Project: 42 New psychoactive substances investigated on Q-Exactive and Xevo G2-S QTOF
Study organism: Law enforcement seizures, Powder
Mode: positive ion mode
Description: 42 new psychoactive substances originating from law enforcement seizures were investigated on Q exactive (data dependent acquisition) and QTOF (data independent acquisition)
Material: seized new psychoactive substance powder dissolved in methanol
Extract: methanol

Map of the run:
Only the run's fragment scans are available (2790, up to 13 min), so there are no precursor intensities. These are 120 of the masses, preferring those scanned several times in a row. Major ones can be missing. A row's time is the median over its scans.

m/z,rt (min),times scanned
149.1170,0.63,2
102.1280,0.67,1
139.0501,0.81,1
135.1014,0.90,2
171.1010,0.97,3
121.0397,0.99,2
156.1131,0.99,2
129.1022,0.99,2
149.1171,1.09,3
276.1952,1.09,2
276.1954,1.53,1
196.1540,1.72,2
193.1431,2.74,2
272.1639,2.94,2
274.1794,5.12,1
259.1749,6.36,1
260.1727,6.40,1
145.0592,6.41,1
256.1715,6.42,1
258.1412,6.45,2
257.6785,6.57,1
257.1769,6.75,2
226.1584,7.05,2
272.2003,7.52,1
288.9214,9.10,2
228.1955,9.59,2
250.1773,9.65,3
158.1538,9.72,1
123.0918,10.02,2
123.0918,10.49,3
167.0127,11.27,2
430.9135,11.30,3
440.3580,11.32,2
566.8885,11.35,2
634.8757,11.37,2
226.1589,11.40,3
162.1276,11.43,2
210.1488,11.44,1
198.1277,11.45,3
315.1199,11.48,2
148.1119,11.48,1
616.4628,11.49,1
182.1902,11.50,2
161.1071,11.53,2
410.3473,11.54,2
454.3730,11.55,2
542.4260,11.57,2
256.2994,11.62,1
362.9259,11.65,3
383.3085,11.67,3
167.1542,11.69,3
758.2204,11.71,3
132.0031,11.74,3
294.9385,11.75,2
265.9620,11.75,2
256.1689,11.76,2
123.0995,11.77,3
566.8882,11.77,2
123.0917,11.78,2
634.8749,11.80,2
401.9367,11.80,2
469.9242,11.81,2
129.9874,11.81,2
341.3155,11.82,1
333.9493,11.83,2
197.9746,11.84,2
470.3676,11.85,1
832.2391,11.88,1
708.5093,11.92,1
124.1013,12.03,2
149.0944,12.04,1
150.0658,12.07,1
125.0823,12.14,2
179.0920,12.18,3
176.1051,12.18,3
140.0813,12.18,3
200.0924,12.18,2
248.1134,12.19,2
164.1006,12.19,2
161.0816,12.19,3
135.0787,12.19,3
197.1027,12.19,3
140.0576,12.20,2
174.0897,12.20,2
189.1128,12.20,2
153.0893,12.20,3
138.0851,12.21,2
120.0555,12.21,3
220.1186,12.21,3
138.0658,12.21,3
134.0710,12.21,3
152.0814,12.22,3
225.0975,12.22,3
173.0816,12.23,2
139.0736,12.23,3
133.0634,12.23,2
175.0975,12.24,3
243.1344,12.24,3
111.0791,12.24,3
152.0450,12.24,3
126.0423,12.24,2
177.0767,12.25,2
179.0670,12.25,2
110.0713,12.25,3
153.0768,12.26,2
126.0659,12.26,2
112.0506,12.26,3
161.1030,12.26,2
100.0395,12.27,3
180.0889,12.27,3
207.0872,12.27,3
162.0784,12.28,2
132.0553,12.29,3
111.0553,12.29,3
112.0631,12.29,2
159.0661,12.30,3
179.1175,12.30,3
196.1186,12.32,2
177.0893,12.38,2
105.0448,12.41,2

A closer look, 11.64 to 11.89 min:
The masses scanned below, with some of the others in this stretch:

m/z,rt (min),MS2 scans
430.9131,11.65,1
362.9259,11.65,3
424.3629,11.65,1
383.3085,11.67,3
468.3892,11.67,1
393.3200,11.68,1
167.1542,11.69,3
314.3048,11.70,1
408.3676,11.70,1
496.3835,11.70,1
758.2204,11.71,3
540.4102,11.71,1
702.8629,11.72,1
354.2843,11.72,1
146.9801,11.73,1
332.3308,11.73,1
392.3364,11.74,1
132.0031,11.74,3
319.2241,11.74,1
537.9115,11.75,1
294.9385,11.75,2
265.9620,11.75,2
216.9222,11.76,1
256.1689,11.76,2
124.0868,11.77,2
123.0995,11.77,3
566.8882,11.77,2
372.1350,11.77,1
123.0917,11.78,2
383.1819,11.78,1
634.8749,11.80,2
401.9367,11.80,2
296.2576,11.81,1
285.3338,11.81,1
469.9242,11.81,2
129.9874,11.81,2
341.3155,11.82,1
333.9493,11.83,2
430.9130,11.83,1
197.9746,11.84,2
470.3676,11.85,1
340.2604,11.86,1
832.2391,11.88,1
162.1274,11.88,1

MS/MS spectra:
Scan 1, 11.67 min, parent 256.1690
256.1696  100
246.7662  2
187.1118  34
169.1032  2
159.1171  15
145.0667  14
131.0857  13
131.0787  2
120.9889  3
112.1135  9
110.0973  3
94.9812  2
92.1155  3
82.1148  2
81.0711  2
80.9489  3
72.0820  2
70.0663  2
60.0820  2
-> Composition C17H22NO+; not identified further.
Annotated peaks:
  60.0820 C3H10N+ (C14H12O lost)
  70.0663 C4H8N+ (C13H14O lost)
  72.0820 C4H10N+ (C13H12O lost)
  81.0711 C6H9+ (C11H13NO lost)
  110.0973 C7H12N+ (C10H10O lost)
  112.1135 C7H14N+ (C10H8O lost)
  131.0857 C10H11+ (C7H11NO lost)
  145.0667 C10H9O+ (C7H13N lost)
  159.1171 C12H15+ (C5H7NO lost)
  169.1032 C13H13+ (C4H9NO lost)
  187.1118 C13H15O+ (C4H7N lost)
  256.1696 precursor

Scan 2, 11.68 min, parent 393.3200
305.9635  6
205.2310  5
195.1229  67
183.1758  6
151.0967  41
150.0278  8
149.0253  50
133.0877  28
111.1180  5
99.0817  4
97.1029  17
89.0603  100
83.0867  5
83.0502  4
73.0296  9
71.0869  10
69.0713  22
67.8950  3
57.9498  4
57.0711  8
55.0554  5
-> Likely formula C21H44O6 ([M+H]+, ion C21H45O6+).
Annotated peaks:
  55.0554 C4H7+
  57.0711 C4H9+
  69.0713 C5H9+
  71.0869 C5H11+
  73.0296 C3H5O2+
  83.0502 C5H7O+
  83.0867 C6H11+
  97.1029 C7H13+
  99.0817 C6H11O+
  111.1180 C8H15+
  151.0967 C6H15O4+
  183.1758 C12H23O+
  195.1229 C8H19O5+ (C13H26O lost)

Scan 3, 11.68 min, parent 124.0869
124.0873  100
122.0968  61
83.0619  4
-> Ion formula probably C6H10N3+.

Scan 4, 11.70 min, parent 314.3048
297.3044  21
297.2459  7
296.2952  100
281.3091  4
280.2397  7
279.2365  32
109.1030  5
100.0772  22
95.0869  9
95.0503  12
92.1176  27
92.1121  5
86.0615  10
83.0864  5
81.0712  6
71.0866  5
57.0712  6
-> Likely formula C19H39NO2 ([M+H]+, ion C19H40NO2+).
Annotated peaks:
  57.0712 C4H9+
  71.0866 C5H11+
  81.0712 C6H9+
  83.0864 C6H11+
  86.0615 C4H8NO+
  95.0503 C6H7O+
  95.0869 C7H11+
  100.0772 C5H10NO+
  109.1030 C8H13+
  296.2952 C19H38NO+ (H2O lost)

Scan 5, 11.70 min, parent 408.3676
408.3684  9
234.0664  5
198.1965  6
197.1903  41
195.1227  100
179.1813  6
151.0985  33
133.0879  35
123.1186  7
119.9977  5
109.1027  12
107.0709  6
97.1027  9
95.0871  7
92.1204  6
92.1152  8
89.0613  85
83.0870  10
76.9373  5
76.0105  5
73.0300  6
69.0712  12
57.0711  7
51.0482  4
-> [M+NH4]+ of C22H46O5; a weak lead is 2-[2-[2-(2-tetradecoxyethoxy)ethoxy]ethoxy]ethanol, CCCCCCCCCCCCCCOCCOCCOCCOCCO or something close to it. Likely class: Organooxygen compounds. This scan alone may not settle the call.
Annotated peaks:
  57.0711 C4H9+
  69.0712 C5H9+
  73.0300 C3H5O2+
  83.0870 C6H11+
  95.0871 C7H11+
  97.1027 C7H13+
  107.0709 C4H11O3+
  109.1027 C8H13+
  123.1186 C9H15+
  151.0985 C6H15O4+
  179.1813 C13H23+
  195.1227 C8H19O5+
  197.1903 C13H25O+
  408.3684 precursor

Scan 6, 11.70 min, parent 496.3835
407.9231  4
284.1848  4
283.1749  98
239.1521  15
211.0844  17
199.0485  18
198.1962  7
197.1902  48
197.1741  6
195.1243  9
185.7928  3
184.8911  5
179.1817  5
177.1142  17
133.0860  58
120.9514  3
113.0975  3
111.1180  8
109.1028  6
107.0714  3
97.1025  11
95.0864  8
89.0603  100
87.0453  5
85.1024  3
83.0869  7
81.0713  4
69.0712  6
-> Likely formula C25H50O8 ([M+NH4]+, ion C25H54NO8+).
Annotated peaks:
  69.0712 C5H9+
  83.0869 C6H11+
  87.0453 C4H7O2+
  89.0603 C4H9O2+
  95.0864 C7H11+
  97.1025 C7H13+
  109.1028 C8H13+
  111.1180 C8H15+
  133.0860 C6H13O3+
  177.1142 C8H17O4+
  179.1817 C13H23+
  195.1243 C8H19O5+
  197.1902 C13H25O+
  283.1749 C12H27O7+

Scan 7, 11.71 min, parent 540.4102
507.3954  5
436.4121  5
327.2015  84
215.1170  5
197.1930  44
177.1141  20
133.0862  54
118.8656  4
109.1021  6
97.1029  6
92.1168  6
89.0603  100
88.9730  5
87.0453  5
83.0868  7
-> Likely formula C27H54O9 ([M+NH4]+, ion C27H58NO9+).
Annotated peaks:
  83.0868 C6H11+
  87.0453 C4H7O2+
  89.0603 C4H9O2+
  97.1029 C7H13+
  109.1021 C8H13+
  133.0862 C6H13O3+
  177.1141 C8H17O4+
  327.2015 C14H31O8+

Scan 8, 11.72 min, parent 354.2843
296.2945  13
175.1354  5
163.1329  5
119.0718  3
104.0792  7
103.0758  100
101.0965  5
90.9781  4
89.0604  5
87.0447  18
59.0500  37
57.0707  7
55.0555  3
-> Likely formula C17H36O6 ([M+NH4]+, ion C17H40NO6+).
Annotated peaks:
  57.0707 C4H9+
  59.0500 C3H7O+
  87.0447 C4H7O2+
  89.0604 C4H9O2+
  101.0965 C6H13O+
  103.0758 C5H11O2+
  163.1329 C8H19O3+ (C9H21NO3 lost)
Candidates for C17H36O6 [M+NH4]+, with the chance of each:
  42% CCCCOCCOCCOCOCCOCCOCCCC
  58% other

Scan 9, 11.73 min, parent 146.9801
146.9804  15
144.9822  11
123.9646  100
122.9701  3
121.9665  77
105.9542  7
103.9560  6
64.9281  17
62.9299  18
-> Reads as inorganic or metal-containing ion.

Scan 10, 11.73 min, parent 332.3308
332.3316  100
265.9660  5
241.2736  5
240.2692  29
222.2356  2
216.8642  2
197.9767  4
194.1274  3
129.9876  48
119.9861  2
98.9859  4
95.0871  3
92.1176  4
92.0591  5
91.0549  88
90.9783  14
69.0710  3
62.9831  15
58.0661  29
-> [M]+ of C23H42N; a weak lead is Benzyl-dimethyl-tetradecylammonium, CCCCCCCCCCCCCC[N+](C)(C)Cc1ccccc1 or something close to it. This scan alone may not settle the call.
Annotated peaks:
  58.0661 C3H8N+
  91.0549 C7H7+
  240.2692 C16H34N+ (C7H8 lost)
  332.3316 precursor

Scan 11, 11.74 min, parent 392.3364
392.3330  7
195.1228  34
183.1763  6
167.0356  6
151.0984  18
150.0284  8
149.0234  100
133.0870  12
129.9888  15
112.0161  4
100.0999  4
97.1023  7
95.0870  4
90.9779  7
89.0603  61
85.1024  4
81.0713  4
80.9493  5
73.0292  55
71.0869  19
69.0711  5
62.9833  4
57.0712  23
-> Likely formula C21H42O5 ([M+NH4]+, ion C21H46NO5+).
Annotated peaks:
  57.0712 C4H9+
  69.0711 C5H9+
  71.0869 C5H11+
  73.0292 C3H5O2+
  81.0713 C6H9+
  85.1024 C6H13+
  95.0870 C7H11+
  97.1023 C7H13+
  151.0984 C6H15O4+
  183.1763 C12H23O+
  195.1228 C8H19O5+ (C13H27N lost)
Candidates for C21H42O5 [M+NH4]+, with the chance of each:
  19% CCCCCCCCCCCCCCOCCOCCOCCOC=O (in silico)
  81% other

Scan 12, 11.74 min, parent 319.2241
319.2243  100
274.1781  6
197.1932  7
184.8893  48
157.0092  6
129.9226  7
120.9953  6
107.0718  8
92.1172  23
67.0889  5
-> Composition C18H32NaO3+; not identified further. Another ion of the same compound would help confirm this.

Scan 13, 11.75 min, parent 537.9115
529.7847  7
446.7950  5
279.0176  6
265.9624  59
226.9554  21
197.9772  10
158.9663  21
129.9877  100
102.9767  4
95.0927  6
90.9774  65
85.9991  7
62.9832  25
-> Reads as inorganic or metal-containing ion.

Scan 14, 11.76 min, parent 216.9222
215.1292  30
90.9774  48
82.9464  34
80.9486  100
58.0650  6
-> Reads as salt cluster ion (C2O2ClF3Na3+).

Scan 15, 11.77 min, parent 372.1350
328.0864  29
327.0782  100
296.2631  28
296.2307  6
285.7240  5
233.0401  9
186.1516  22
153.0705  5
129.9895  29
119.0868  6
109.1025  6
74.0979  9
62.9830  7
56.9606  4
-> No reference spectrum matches. No formula scored well. Mass differences fit C2H7N to 327.0782. Fragments with one fitting formula: 119.0868 C9H11+, 109.1025 C8H13+, 74.0979 C4H12N+.

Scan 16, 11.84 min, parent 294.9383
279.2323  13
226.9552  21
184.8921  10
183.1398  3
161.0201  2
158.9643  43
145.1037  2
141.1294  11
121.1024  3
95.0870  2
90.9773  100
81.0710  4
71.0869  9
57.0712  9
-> Reads as salt cluster ion.

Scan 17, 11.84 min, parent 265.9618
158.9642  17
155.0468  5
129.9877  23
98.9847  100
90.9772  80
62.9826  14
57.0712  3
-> Reads as inorganic or metal-containing ion.

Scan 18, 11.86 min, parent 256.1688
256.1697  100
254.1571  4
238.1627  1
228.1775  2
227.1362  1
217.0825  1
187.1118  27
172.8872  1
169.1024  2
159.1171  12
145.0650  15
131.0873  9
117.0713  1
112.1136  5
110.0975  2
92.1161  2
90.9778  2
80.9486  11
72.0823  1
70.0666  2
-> Composition C17H22NO+; not identified further.
Annotated peaks:
  70.0666 C4H8N+ (C13H14O lost)
  110.0975 C7H12N+ (C10H10O lost)
  112.1136 C7H14N+ (C10H8O lost)
  117.0713 C9H9+ (C8H13NO lost)
  131.0873 C10H11+ (C7H11NO lost)
  145.0650 C10H9O+ (C7H13N lost)
  159.1171 C12H15+ (C5H7NO lost)
  169.1024 C13H13+ (C4H9NO lost)
  187.1118 C13H15O+ (C4H7N lost)
  228.1775 C16H22N+ (CO lost)
  256.1697 precursor

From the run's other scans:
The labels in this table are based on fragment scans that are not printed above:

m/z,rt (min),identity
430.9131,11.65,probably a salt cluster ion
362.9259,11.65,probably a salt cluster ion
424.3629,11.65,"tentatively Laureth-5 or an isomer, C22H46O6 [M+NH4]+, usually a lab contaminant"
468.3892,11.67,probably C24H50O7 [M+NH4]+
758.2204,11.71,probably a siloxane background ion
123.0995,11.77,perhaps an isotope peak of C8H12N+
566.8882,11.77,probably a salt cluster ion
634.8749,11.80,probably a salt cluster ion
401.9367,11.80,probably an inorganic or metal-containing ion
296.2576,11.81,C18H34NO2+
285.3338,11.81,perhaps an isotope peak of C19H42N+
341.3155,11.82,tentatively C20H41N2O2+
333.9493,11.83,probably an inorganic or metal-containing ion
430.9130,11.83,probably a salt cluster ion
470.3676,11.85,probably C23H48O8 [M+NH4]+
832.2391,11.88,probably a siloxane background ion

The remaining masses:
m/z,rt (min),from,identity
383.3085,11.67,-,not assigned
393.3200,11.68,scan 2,probably C21H44O6 [M+H]+
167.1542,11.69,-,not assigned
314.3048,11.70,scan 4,probably C19H39NO2 [M+H]+
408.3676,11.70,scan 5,"tentatively 2-[2-[2-(2-tetradecoxyethoxy)ethoxy]ethoxy]ethanol or an isomer, C22H46O5 [M+NH4]+, usually a lab contaminant"
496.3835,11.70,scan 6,"probably C25H50O8 [M+NH4]+, in a PEG-type series, so probably a contaminant"
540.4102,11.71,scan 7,"probably C27H54O9 [M+NH4]+, in a PEG-type series, so probably a contaminant"
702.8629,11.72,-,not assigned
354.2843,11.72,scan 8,probably C17H36O6 [M+NH4]+
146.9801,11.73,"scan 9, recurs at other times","probably an inorganic or metal-containing ion (perhaps background, or a peak's tail)"
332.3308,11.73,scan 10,"tentatively Benzyl-dimethyl-tetradecylammonium or an isomer, C23H42N [M]+, usually a lab contaminant"
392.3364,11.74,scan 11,probably C21H42O5 [M+NH4]+
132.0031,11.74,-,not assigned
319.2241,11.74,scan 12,probably C18H32NaO3+
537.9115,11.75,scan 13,probably an inorganic or metal-containing ion
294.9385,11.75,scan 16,probably a salt cluster ion
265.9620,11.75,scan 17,probably an inorganic or metal-containing ion
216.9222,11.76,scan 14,probably a salt cluster ion
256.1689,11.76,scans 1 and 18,C17H22NO+
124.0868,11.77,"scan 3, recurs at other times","tentatively C6H10N3+ (perhaps background, or a peak's tail)"
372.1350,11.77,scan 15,not assigned
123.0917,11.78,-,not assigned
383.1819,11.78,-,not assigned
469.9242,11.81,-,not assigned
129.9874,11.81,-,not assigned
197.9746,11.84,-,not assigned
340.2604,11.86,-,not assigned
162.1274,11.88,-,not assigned